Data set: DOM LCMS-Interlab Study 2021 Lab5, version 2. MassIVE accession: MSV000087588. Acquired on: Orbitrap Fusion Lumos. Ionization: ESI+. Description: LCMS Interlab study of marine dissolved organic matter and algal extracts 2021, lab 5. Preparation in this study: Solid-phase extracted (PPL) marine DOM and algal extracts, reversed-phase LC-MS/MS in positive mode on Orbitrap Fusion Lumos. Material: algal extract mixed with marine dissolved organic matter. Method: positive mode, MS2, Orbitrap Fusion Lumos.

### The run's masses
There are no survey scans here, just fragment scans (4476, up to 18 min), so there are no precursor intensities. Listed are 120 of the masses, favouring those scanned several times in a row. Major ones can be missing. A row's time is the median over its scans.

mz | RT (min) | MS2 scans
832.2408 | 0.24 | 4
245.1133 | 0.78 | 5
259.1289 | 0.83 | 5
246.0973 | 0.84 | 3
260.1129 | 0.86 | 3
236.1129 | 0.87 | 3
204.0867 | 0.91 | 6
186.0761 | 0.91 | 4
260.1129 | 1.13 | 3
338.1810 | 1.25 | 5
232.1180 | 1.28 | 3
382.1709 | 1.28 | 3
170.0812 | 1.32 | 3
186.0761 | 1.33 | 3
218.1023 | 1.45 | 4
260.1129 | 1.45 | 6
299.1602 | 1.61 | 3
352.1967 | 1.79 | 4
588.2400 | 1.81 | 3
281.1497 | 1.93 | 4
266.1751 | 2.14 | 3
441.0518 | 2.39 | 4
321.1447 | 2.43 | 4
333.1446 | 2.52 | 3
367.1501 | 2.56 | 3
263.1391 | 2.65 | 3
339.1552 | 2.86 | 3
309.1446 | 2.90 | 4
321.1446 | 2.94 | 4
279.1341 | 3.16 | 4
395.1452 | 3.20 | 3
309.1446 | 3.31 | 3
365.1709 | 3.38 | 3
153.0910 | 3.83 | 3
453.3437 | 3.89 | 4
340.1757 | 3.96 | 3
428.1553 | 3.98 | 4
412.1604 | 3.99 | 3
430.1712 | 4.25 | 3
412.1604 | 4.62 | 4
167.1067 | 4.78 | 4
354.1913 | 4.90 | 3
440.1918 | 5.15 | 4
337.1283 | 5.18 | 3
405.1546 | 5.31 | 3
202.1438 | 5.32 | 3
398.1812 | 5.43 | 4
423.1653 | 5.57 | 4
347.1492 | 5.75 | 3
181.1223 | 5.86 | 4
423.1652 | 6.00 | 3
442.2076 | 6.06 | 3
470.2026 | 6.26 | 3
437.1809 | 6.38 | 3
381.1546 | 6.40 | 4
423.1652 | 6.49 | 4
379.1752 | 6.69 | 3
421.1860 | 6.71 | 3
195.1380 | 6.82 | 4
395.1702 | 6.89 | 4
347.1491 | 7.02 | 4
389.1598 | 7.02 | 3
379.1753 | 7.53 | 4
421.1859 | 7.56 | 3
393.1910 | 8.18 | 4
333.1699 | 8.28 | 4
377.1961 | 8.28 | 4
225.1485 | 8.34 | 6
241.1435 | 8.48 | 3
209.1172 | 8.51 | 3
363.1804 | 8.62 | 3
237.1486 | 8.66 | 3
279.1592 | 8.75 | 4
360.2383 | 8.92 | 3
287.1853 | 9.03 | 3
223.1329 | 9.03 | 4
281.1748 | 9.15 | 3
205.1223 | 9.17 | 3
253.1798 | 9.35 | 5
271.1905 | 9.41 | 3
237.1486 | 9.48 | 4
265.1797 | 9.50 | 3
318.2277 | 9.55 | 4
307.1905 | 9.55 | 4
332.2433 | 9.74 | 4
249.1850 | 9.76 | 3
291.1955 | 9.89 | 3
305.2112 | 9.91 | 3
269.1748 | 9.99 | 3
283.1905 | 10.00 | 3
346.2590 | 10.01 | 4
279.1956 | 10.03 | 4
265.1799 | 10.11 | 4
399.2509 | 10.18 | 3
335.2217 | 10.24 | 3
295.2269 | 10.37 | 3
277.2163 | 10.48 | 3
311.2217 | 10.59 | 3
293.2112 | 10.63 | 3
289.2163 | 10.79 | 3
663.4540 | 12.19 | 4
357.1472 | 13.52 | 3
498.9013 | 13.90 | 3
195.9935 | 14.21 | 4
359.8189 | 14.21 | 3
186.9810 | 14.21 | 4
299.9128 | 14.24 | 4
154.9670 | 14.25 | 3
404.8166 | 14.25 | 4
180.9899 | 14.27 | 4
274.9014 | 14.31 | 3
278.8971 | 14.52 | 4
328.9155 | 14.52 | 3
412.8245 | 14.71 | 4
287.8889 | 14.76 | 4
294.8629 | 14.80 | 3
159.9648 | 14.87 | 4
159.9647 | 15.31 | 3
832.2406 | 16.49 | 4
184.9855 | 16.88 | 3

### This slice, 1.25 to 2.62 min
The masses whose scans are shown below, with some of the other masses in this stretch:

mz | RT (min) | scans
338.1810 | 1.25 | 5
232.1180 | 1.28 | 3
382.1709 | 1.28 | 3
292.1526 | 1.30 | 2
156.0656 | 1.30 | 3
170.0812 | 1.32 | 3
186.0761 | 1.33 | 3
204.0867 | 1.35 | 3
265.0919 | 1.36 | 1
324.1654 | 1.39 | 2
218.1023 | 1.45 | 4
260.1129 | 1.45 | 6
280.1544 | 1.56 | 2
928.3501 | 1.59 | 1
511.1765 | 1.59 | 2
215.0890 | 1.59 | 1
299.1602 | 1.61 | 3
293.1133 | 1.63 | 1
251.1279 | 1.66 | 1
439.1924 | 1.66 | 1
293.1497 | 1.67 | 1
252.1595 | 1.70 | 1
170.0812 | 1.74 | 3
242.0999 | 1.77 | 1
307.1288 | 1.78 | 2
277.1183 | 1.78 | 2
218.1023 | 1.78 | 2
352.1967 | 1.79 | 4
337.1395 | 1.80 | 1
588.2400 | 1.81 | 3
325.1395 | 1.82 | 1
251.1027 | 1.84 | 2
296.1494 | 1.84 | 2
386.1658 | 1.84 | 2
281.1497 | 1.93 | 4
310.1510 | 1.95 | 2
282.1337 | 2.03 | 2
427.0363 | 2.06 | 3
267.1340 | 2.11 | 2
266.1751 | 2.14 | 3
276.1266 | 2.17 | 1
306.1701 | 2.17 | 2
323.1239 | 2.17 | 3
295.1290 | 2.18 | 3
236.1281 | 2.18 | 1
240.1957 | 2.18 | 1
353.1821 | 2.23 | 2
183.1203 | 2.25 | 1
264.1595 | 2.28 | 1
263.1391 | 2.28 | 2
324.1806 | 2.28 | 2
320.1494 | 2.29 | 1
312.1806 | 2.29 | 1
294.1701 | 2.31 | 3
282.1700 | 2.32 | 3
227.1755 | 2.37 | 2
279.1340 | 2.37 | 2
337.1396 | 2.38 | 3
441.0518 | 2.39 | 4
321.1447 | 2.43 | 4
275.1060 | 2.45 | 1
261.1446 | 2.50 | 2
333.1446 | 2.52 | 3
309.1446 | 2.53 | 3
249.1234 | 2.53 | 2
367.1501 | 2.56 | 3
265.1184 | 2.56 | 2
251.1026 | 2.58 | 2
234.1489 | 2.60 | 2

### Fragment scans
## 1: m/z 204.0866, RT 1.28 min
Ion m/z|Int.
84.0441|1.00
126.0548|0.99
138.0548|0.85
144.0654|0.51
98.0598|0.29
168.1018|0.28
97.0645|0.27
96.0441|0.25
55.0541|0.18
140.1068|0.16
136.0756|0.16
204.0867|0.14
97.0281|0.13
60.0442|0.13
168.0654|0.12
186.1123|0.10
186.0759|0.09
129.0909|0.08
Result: [M+H-H2O]+ of C8H15NO6; probably N-acetylglucosamine, CC(=O)NC1C(O)OC(CO)C(O)C1O or a near isomer.
Ranked candidates for C8H15NO6 [M+H-H2O]+: 0.44 N-acetylglucosamine, CC(=O)NC1C(O)OC(CO)C(O)C1O; 0.05 N-Acetyl-D-Mannosamine, CC(=O)NC(C=O)C(O)C(O)C(O)CO; 0.51 other
Peaks: 204.0867 C8H14NO5+ precursor; 186.0759 C8H12NO4+ (loss of H2O); 168.0654 C8H10NO3+ (loss of 2 H2O); 144.0654 C6H10NO3+ (loss of C2H4O2); 138.0548 C7H8NO2+; 129.0909 C7H13O2+ (loss of CHNO3); 126.0548 C6H8NO2+ (loss of C2H6O3); 98.0598 C5H8NO+; 97.0645 C6H9O+; 97.0281 C5H5O2+; 96.0441 C5H6NO+; 84.0441 C4H6NO+; 60.0442 C2H6NO+; 55.0541 C4H7+

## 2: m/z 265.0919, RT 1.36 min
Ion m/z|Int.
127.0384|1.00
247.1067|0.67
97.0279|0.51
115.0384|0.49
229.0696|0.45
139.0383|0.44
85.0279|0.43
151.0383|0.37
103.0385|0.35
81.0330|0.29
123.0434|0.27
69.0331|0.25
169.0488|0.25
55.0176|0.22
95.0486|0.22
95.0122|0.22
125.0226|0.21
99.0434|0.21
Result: Precursor loses 2 H2O to 229.0696, C6H10O5 to 103.0385, C6H12O6 to 85.0279. Small ions: 127.0384 C6H7O3+, 115.0384 C5H7O3+, 103.0385 C4H7O3+, 99.0434 C5H7O2+, 97.0279 C5H5O2+, 95.0486 C6H7O+, 85.0279 C4H5O2+, 81.0330 C5H5O+, 69.0331 C4H5O+, 55.0176 C3H3O+. No confident formula. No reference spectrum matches.

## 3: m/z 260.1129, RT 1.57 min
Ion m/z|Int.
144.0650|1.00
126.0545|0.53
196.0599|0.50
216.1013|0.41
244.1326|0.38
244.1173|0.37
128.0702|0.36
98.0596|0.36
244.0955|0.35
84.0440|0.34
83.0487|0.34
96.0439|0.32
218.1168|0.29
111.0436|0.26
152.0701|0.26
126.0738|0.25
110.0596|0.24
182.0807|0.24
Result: Tentative composition C11H18NO6+.
Peaks: 196.0599 C9H10NO4+; 182.0807 C9H12NO3+ (loss of C2H6O3); 152.0701 C8H10NO2+; 144.0650 C6H10NO3+; 128.0702 C6H10NO2+; 126.0545 C6H8NO2+; 111.0436 C6H7O2+; 110.0596 C6H8NO+; 98.0596 C5H8NO+; 96.0439 C5H6NO+; 84.0440 C4H6NO+; 83.0487 C5H7O+

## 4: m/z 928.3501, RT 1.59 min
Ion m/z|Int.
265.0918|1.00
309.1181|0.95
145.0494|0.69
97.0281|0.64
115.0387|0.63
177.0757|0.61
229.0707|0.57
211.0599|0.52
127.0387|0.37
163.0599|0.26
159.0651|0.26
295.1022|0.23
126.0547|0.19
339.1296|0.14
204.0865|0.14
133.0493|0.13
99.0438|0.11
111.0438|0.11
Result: Small ions: 163.0599 C6H11O5+, 159.0651 C7H11O4+, 145.0494 C6H9O4+, 133.0493 C5H9O4+, 127.0387 C6H7O3+, 126.0547 C6H8NO2+, 115.0387 C5H7O3+, 111.0438 C6H7O2+, 99.0438 C5H7O2+, 97.0281 C5H5O2+. Commonly read as 163.0599 (hexose oxonium), though other structures fit. No confident formula. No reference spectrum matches.

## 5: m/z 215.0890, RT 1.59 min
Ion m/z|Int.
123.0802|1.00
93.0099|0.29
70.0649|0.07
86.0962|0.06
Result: Tentative composition C8H16NaO5+. The call may need more than this one scan.
Peaks: 123.0802 C8H11O+

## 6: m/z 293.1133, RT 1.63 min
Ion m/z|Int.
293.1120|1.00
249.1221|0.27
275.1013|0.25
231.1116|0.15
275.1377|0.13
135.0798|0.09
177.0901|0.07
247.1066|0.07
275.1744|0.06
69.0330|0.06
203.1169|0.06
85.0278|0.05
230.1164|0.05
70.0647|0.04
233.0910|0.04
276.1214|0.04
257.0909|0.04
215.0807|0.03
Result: Ion C14H17N2O5+, likely [M+H]+ of C14H16N2O5; structure open.
Peaks: 293.1120 C14H17N2O5+ precursor; 275.1013 C14H15N2O4+ (loss of H2O); 257.0909 C14H13N2O3+ (loss of 2 H2O); 249.1221 C13H17N2O3+ (loss of CO2); 247.1066 C13H15N2O3+ (loss of CH2O2); 233.0910 C12H13N2O3+ (loss of C2H4O2); 231.1116 C13H15N2O2+ (loss of CH2O3); 215.0807 C12H11N2O2+ (loss of C2H6O3); 203.1169 C12H15N2O+ (loss of C2H2O4); 177.0901 C11H13O2+; 135.0798 C9H11O+; 85.0278 C4H5O2+; 70.0647 C4H8N+; 69.0330 C4H5O+

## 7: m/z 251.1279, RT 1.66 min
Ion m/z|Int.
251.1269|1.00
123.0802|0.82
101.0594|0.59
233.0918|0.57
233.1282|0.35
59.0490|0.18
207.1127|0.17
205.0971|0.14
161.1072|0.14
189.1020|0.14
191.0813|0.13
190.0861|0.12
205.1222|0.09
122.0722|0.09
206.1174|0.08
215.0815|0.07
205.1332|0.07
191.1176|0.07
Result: Ion C14H19O4+, likely [M+H]+ of C14H18O4; structure open.

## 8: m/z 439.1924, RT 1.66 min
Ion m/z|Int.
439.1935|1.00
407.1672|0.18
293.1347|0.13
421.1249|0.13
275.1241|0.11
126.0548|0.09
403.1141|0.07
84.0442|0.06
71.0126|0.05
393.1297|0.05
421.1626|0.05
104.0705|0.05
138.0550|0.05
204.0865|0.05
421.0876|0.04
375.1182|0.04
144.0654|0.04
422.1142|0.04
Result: Tentative composition C17H31N2O11+.
Peaks: 439.1935 C17H31N2O11+ precursor; 293.1347 C11H21N2O7+; 275.1241 C11H19N2O6+; 204.0865 C8H14NO5+; 144.0654 C6H10NO3+; 138.0550 C7H8NO2+; 126.0548 C6H8NO2+; 104.0705 C4H10NO2+; 84.0442 C4H6NO+; 71.0126 C3H3O2+

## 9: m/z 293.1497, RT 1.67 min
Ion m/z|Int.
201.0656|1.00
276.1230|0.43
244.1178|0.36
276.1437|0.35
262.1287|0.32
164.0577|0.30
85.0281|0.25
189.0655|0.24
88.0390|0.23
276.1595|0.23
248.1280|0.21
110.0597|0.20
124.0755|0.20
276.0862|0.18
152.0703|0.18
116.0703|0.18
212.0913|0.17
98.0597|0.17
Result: Tentative composition C15H21N2O4+. The call may need more than this one scan.
Peaks: 276.1230 C15H18NO4+ (loss of NH3); 248.1280 C14H18NO3+ (loss of CH3NO); 212.0913 C10H14NO4+ (loss of C5H7N); 189.0655 C10H9N2O2+; 164.0577 C8H8N2O2+•; 152.0703 C8H10NO2+; 124.0755 C7H10NO+; 116.0703 C5H10NO2+; 110.0597 C6H8NO+; 98.0597 C5H8NO+; 88.0390 C3H6NO2+; 85.0281 C4H5O2+

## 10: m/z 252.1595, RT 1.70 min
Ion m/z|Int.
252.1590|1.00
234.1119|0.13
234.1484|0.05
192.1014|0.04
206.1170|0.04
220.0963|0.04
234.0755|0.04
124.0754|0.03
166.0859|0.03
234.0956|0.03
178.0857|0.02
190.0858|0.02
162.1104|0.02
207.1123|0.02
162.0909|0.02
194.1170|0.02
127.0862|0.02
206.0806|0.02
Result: Tentative composition C14H22NO3+.

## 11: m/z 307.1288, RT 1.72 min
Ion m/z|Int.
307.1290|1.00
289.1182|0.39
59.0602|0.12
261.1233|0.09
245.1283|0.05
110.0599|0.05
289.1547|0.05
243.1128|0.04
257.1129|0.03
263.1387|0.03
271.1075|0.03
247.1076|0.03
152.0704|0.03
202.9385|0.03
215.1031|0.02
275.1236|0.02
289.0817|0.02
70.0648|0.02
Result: The ion is C15H19N2O5+. A better scan would help confirm this.
Peaks: 307.1290 C15H19N2O5+ precursor; 289.1182 C15H17N2O4+ (loss of H2O); 271.1075 C15H15N2O3+ (loss of 2 H2O); 263.1387 C14H19N2O3+ (loss of CO2); 261.1233 C14H17N2O3+ (loss of CH2O2); 257.1129 C11H17N2O5+ (loss of C4H2); 247.1076 C13H15N2O3+ (loss of C2H4O2); 245.1283 C14H17N2O2+ (loss of CH2O3); 243.1128 C14H15N2O2+ (loss of CH2O2 + H2O); 215.1031 C9H15N2O4+ (loss of C6H4O); 152.0704 C8H10NO2+; 110.0599 C6H8NO+; 70.0648 C4H8N+; 59.0602 C2H7N2+

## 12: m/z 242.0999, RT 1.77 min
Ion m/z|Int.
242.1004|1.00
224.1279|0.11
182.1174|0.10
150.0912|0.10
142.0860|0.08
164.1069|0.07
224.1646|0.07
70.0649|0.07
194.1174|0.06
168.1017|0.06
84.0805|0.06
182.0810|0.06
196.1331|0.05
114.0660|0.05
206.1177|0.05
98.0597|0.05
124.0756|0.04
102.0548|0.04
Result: Ion C9H17NNaO5+, likely [M+Na]+ of C9H17NO5; structure open. Another ion of the same compound would help confirm this.
Peaks: 242.1004 C9H17NNaO5+ precursor; 182.0810 C9H12NO3+; 168.1017 C9H14NO2+; 150.0912 C9H12NO+; 142.0860 C7H12NO2+; 124.0756 C7H10NO+; 102.0548 C4H8NO2+; 98.0597 C5H8NO+; 84.0805 C5H10N+; 70.0649 C4H8N+

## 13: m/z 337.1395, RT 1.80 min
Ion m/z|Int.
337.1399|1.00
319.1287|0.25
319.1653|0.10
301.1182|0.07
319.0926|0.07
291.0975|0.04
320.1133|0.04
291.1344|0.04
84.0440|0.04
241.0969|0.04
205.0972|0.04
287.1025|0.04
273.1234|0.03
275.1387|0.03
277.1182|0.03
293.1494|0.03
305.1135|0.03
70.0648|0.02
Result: Ion C16H21N2O6+, likely [M+H]+ of C16H20N2O6; structure open.
Peaks: 337.1399 C16H21N2O6+ precursor; 320.1133 C16H18NO6+ (loss of NH3); 319.1287 C16H19N2O5+ (loss of H2O); 305.1135 C15H17N2O5+ (loss of CH4O); 301.1182 C16H17N2O4+ (loss of 2 H2O); 293.1494 C15H21N2O4+ (loss of CO2); 291.1344 C15H19N2O4+ (loss of CH2O2); 291.0975 C14H15N2O5+ (loss of C2H6O); 287.1025 C15H15N2O4+; 277.1182 C14H17N2O4+ (loss of C2H4O2); 275.1387 C15H19N2O3+ (loss of CH2O3); 273.1234 C15H17N2O3+ (loss of CH2O2 + H2O); 241.0969 C14H13N2O2+; 205.0972 C11H13N2O2+; 84.0440 C4H6NO+; 70.0648 C4H8N+

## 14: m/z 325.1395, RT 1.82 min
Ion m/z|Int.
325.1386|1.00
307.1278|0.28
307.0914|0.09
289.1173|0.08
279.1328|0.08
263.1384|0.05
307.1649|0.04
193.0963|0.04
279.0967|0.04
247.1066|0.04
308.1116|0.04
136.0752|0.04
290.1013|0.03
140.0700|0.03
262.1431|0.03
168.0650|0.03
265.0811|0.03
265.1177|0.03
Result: Ion C15H21N2O6+, likely [M+H]+ of C15H20N2O6; structure open.
Peaks: 325.1386 C15H21N2O6+ precursor; 308.1116 C15H18NO6+ (loss of NH3); 307.1278 C15H19N2O5+ (loss of H2O); 290.1013 C15H16NO5+ (loss of H2O + NH3); 289.1173 C15H17N2O4+ (loss of 2 H2O); 279.1328 C14H19N2O4+ (loss of CH2O2); 279.0967 C13H15N2O5+ (loss of C2H6O); 265.1177 C13H17N2O4+ (loss of C2H4O2); 265.0811 C12H13N2O5+ (loss of C3H8O); 263.1384 C14H19N2O3+ (loss of CH2O3); 247.1066 C13H15N2O3+ (loss of C2H6O3); 193.0963 C10H13N2O2+; 168.0650 C8H10NO3+; 140.0700 C7H10NO2+; 136.0752 C8H10NO+

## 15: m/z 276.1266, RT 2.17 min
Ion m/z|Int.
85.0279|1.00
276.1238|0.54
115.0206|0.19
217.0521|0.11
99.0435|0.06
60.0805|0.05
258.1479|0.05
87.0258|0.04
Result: Precursor loses C3H9N to 217.0521. Ranked ion formulas (unconfirmed): C12H22NO4S+ 0.83. The first would be C12H21NO4S as [M+H]+. If C12H22NO4S+: fragment formulas: 217.0521 C9H13O4S+, 115.0206 C5H7OS+, 99.0435 C5H7O2+, 87.0258 C4H7S+, 85.0279 C4H5O2+, 60.0805 C3H10N+. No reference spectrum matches.

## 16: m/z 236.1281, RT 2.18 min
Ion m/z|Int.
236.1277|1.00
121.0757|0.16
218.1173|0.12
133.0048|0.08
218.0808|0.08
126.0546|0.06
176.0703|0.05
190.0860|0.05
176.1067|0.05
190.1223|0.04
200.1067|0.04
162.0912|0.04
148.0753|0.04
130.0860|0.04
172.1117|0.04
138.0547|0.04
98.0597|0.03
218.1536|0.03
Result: Tentative composition C13H18NO3+.
Peaks: 236.1277 C13H18NO3+ precursor; 218.1173 C13H16NO2+ (loss of H2O); 200.1067 C13H14NO+ (loss of 2 H2O); 190.1223 C12H16NO+ (loss of CH2O2); 190.0860 C11H12NO2+ (loss of C2H6O); 176.1067 C11H14NO+ (loss of C2H4O2); 176.0703 C10H10NO2+ (loss of C3H8O); 172.1117 C12H14N+ (loss of CH2O2 + H2O); 162.0912 C10H12NO+ (loss of C3H6O2); 148.0753 C9H10NO+ (loss of C4H8O2); 138.0547 C7H8NO2+ (loss of C6H10O); 130.0860 C6H12NO2+; 126.0546 C6H8NO2+; 98.0597 C5H8NO+

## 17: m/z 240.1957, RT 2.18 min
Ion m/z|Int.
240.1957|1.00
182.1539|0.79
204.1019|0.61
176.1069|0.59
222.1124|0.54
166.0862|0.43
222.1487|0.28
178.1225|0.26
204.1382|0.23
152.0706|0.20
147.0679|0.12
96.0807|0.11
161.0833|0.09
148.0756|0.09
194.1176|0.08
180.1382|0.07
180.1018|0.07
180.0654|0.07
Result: Ion C14H26NO2+, likely [M+H]+ of C14H25NO2; structure open.

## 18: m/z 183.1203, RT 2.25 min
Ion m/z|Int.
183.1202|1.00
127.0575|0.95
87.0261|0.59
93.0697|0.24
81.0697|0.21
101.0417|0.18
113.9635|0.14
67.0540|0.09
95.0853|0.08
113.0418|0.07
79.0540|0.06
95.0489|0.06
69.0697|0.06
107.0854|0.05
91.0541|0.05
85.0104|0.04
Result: Tentative composition C11H19S+.
Peaks: 183.1202 C11H19S+ precursor; 127.0575 C7H11S+ (loss of C4H8); 113.0418 C6H9S+ (loss of C5H10); 107.0854 C8H11+ (loss of C3H8S); 101.0417 C5H9S+ (loss of C6H10); 95.0853 C7H11+ (loss of C4H8S); 93.0697 C7H9+ (loss of C4H10S); 91.0541 C7H7+; 87.0261 C4H7S+ (loss of C7H12); 85.0104 C4H5S+ (loss of C7H14); 81.0697 C6H9+; 79.0540 C6H7+; 69.0697 C5H9+; 67.0540 C5H7+

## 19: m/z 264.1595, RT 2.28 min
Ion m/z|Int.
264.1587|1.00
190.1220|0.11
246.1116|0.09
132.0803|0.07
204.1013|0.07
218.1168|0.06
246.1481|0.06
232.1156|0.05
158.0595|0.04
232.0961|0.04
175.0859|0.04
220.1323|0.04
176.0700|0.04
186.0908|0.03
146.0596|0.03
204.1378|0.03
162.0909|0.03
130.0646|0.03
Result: Ion C15H22NO3+, likely [M+H]+ of C15H21NO3; structure open.
Peaks: 264.1587 C15H22NO3+ precursor; 246.1481 C15H20NO2+ (loss of H2O); 220.1323 C13H18NO2+ (loss of C2H4O); 218.1168 C13H16NO2+ (loss of C2H6O); 204.1378 C13H18NO+ (loss of C2H4O2); 204.1013 C12H14NO2+ (loss of C3H8O); 190.1220 C12H16NO+ (loss of C3H6O2); 186.0908 C12H12NO+; 176.0700 C10H10NO2+ (loss of C5H12O); 162.0909 C10H12NO+; 146.0596 C9H8NO+; 132.0803 C9H10N+; 130.0646 C9H8N+

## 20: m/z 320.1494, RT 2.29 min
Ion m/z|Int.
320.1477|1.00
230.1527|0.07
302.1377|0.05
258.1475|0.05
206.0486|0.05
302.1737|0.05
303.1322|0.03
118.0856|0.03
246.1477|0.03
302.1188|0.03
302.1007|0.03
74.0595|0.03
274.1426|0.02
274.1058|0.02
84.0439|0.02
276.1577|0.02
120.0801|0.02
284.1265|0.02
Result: Ion C17H22NO5+, likely [M+H]+ of C17H21NO5; structure open.
Ranked candidates for C17H21NO5 [M+H]+: 0.19 C=C1CC(C2CCC3N2C(=O)CCC32CC(C)C(=O)O2)OC1=O; 0.08 COC1=C(C)C(=O)OC12C(=O)CC1CCCCN3C(=O)CCC132; 0.73 other
Peaks: 320.1477 C17H22NO5+ precursor; 302.1377 C17H20NO4+ (loss of H2O); 274.1426 C16H20NO3+ (loss of CH2O2); 258.1475 C16H20NO2+ (loss of CH2O3); 246.1477 C15H20NO2+ (loss of C2H2O3); 230.1527 C15H20NO+ (loss of C2H2O4); 120.0801 C8H10N+; 118.0856 C5H12NO2+; 84.0439 C4H6NO+; 74.0595 C3H8NO+

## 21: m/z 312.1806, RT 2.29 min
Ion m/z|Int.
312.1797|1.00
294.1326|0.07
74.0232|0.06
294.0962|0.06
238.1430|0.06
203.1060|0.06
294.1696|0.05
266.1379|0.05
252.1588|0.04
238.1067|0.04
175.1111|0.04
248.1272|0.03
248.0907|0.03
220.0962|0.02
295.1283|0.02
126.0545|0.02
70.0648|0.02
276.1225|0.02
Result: The ion is C16H26NO5+. Another ion of the same compound would help confirm this.
Peaks: 312.1797 C16H26NO5+ precursor; 294.1696 C16H24NO4+ (loss of H2O); 266.1379 C14H20NO4+ (loss of C2H6O); 252.1588 C14H22NO3+ (loss of C2H4O2); 248.1272 C14H18NO3+; 238.1430 C13H20NO3+ (loss of C3H6O2); 238.1067 C12H16NO4+ (loss of C4H10O); 203.1060 C13H15O2+; 175.1111 C12H15O+; 126.0545 C6H8NO2+; 74.0232 C2H4NO2+; 70.0648 C4H8N+

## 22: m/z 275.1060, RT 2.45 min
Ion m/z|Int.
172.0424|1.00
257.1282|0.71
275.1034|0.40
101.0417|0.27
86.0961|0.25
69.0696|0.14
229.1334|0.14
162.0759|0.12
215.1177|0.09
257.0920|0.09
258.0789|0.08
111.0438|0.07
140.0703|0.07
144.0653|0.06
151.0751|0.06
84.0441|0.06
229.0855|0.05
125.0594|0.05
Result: Small ions: 162.0759 C6H12NO4+, 151.0751 C9H11O2+, 144.0653 C6H10NO3+, 140.0703 C7H10NO2+, 111.0438 C6H7O2+, 86.0961 C5H12N+, 84.0441 C4H6NO+, 69.0696 C5H9+. Commonly read as 86.0961 (leucine or isoleucine immonium), though other structures fit. No confident formula. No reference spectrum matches.

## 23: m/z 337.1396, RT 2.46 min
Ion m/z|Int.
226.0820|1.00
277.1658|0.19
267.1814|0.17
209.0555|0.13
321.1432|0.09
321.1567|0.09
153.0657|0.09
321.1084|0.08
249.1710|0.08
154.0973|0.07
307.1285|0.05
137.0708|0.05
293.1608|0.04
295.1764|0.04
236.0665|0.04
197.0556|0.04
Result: The ion is C16H21N2O6+. A better scan would help confirm this.

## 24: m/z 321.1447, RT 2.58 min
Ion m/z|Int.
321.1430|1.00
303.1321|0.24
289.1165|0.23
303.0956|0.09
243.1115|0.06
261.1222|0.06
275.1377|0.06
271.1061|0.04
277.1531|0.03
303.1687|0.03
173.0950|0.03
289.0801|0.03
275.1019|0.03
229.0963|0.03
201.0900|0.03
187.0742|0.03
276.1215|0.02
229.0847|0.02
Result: The ion is C16H21N2O5+.

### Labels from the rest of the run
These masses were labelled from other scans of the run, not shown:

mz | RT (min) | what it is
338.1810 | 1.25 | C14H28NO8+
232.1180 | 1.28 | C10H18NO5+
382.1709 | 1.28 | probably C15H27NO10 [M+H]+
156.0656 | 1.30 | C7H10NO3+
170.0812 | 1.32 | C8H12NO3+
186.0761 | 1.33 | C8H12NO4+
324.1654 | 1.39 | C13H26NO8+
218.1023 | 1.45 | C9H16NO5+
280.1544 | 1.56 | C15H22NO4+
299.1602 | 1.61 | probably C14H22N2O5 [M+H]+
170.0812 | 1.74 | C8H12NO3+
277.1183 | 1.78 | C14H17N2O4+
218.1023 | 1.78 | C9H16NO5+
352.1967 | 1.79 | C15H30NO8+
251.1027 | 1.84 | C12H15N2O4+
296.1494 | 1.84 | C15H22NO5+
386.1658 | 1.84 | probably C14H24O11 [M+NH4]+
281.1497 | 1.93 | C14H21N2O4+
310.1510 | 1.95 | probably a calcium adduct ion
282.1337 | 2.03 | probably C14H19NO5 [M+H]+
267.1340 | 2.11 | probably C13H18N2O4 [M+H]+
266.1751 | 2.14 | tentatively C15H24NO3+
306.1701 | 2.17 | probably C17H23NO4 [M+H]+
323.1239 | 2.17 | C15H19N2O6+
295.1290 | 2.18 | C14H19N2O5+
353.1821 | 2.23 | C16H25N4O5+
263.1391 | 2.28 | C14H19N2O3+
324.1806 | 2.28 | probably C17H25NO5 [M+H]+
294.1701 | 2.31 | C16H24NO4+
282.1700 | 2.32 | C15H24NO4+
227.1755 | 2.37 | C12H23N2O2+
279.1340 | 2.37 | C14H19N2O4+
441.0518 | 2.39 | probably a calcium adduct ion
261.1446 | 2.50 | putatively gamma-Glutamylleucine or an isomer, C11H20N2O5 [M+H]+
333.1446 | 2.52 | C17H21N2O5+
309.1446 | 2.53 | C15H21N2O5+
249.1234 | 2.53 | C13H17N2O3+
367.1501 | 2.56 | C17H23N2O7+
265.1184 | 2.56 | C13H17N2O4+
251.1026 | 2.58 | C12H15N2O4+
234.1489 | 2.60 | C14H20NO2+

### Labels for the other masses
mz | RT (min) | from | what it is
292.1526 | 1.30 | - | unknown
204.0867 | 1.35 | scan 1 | likely N-acetylglucosamine or an isomer, C8H15NO6 [M+H-H2O]+
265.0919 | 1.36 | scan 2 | unknown
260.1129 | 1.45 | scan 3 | tentatively C11H18NO6+
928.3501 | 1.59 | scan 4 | unknown
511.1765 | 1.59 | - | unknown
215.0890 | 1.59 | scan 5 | tentatively C8H16NaO5+
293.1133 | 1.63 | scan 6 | probably C14H16N2O5 [M+H]+
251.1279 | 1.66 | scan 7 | probably C14H18O4 [M+H]+
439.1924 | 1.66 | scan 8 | tentatively C17H31N2O11+
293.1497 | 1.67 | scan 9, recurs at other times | tentatively C15H21N2O4+ (perhaps background, or a peak's tail)
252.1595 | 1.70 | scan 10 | tentatively C14H22NO3+
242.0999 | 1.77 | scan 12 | probably C9H17NO5 [M+Na]+
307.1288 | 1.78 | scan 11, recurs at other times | probably C15H19N2O5+ (perhaps background, or a peak's tail)
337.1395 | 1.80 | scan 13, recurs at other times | probably C16H20N2O6 [M+H]+ (perhaps background, or a peak's tail)
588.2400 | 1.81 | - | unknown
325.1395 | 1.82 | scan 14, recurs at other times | probably C15H20N2O6 [M+H]+ (perhaps background, or a peak's tail)
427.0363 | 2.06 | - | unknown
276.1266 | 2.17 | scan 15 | unknown
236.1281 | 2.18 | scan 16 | tentatively C13H18NO3+
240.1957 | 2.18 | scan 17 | probably C14H25NO2 [M+H]+
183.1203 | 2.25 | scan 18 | tentatively C11H19S+
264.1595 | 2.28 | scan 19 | probably C15H21NO3 [M+H]+
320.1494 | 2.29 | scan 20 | probably C17H21NO5 [M+H]+
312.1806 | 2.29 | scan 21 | probably C16H26NO5+
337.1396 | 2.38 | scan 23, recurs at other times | probably C16H21N2O6+ (perhaps background, or a peak's tail)
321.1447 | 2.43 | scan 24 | probably C16H21N2O5+
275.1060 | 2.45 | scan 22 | unknown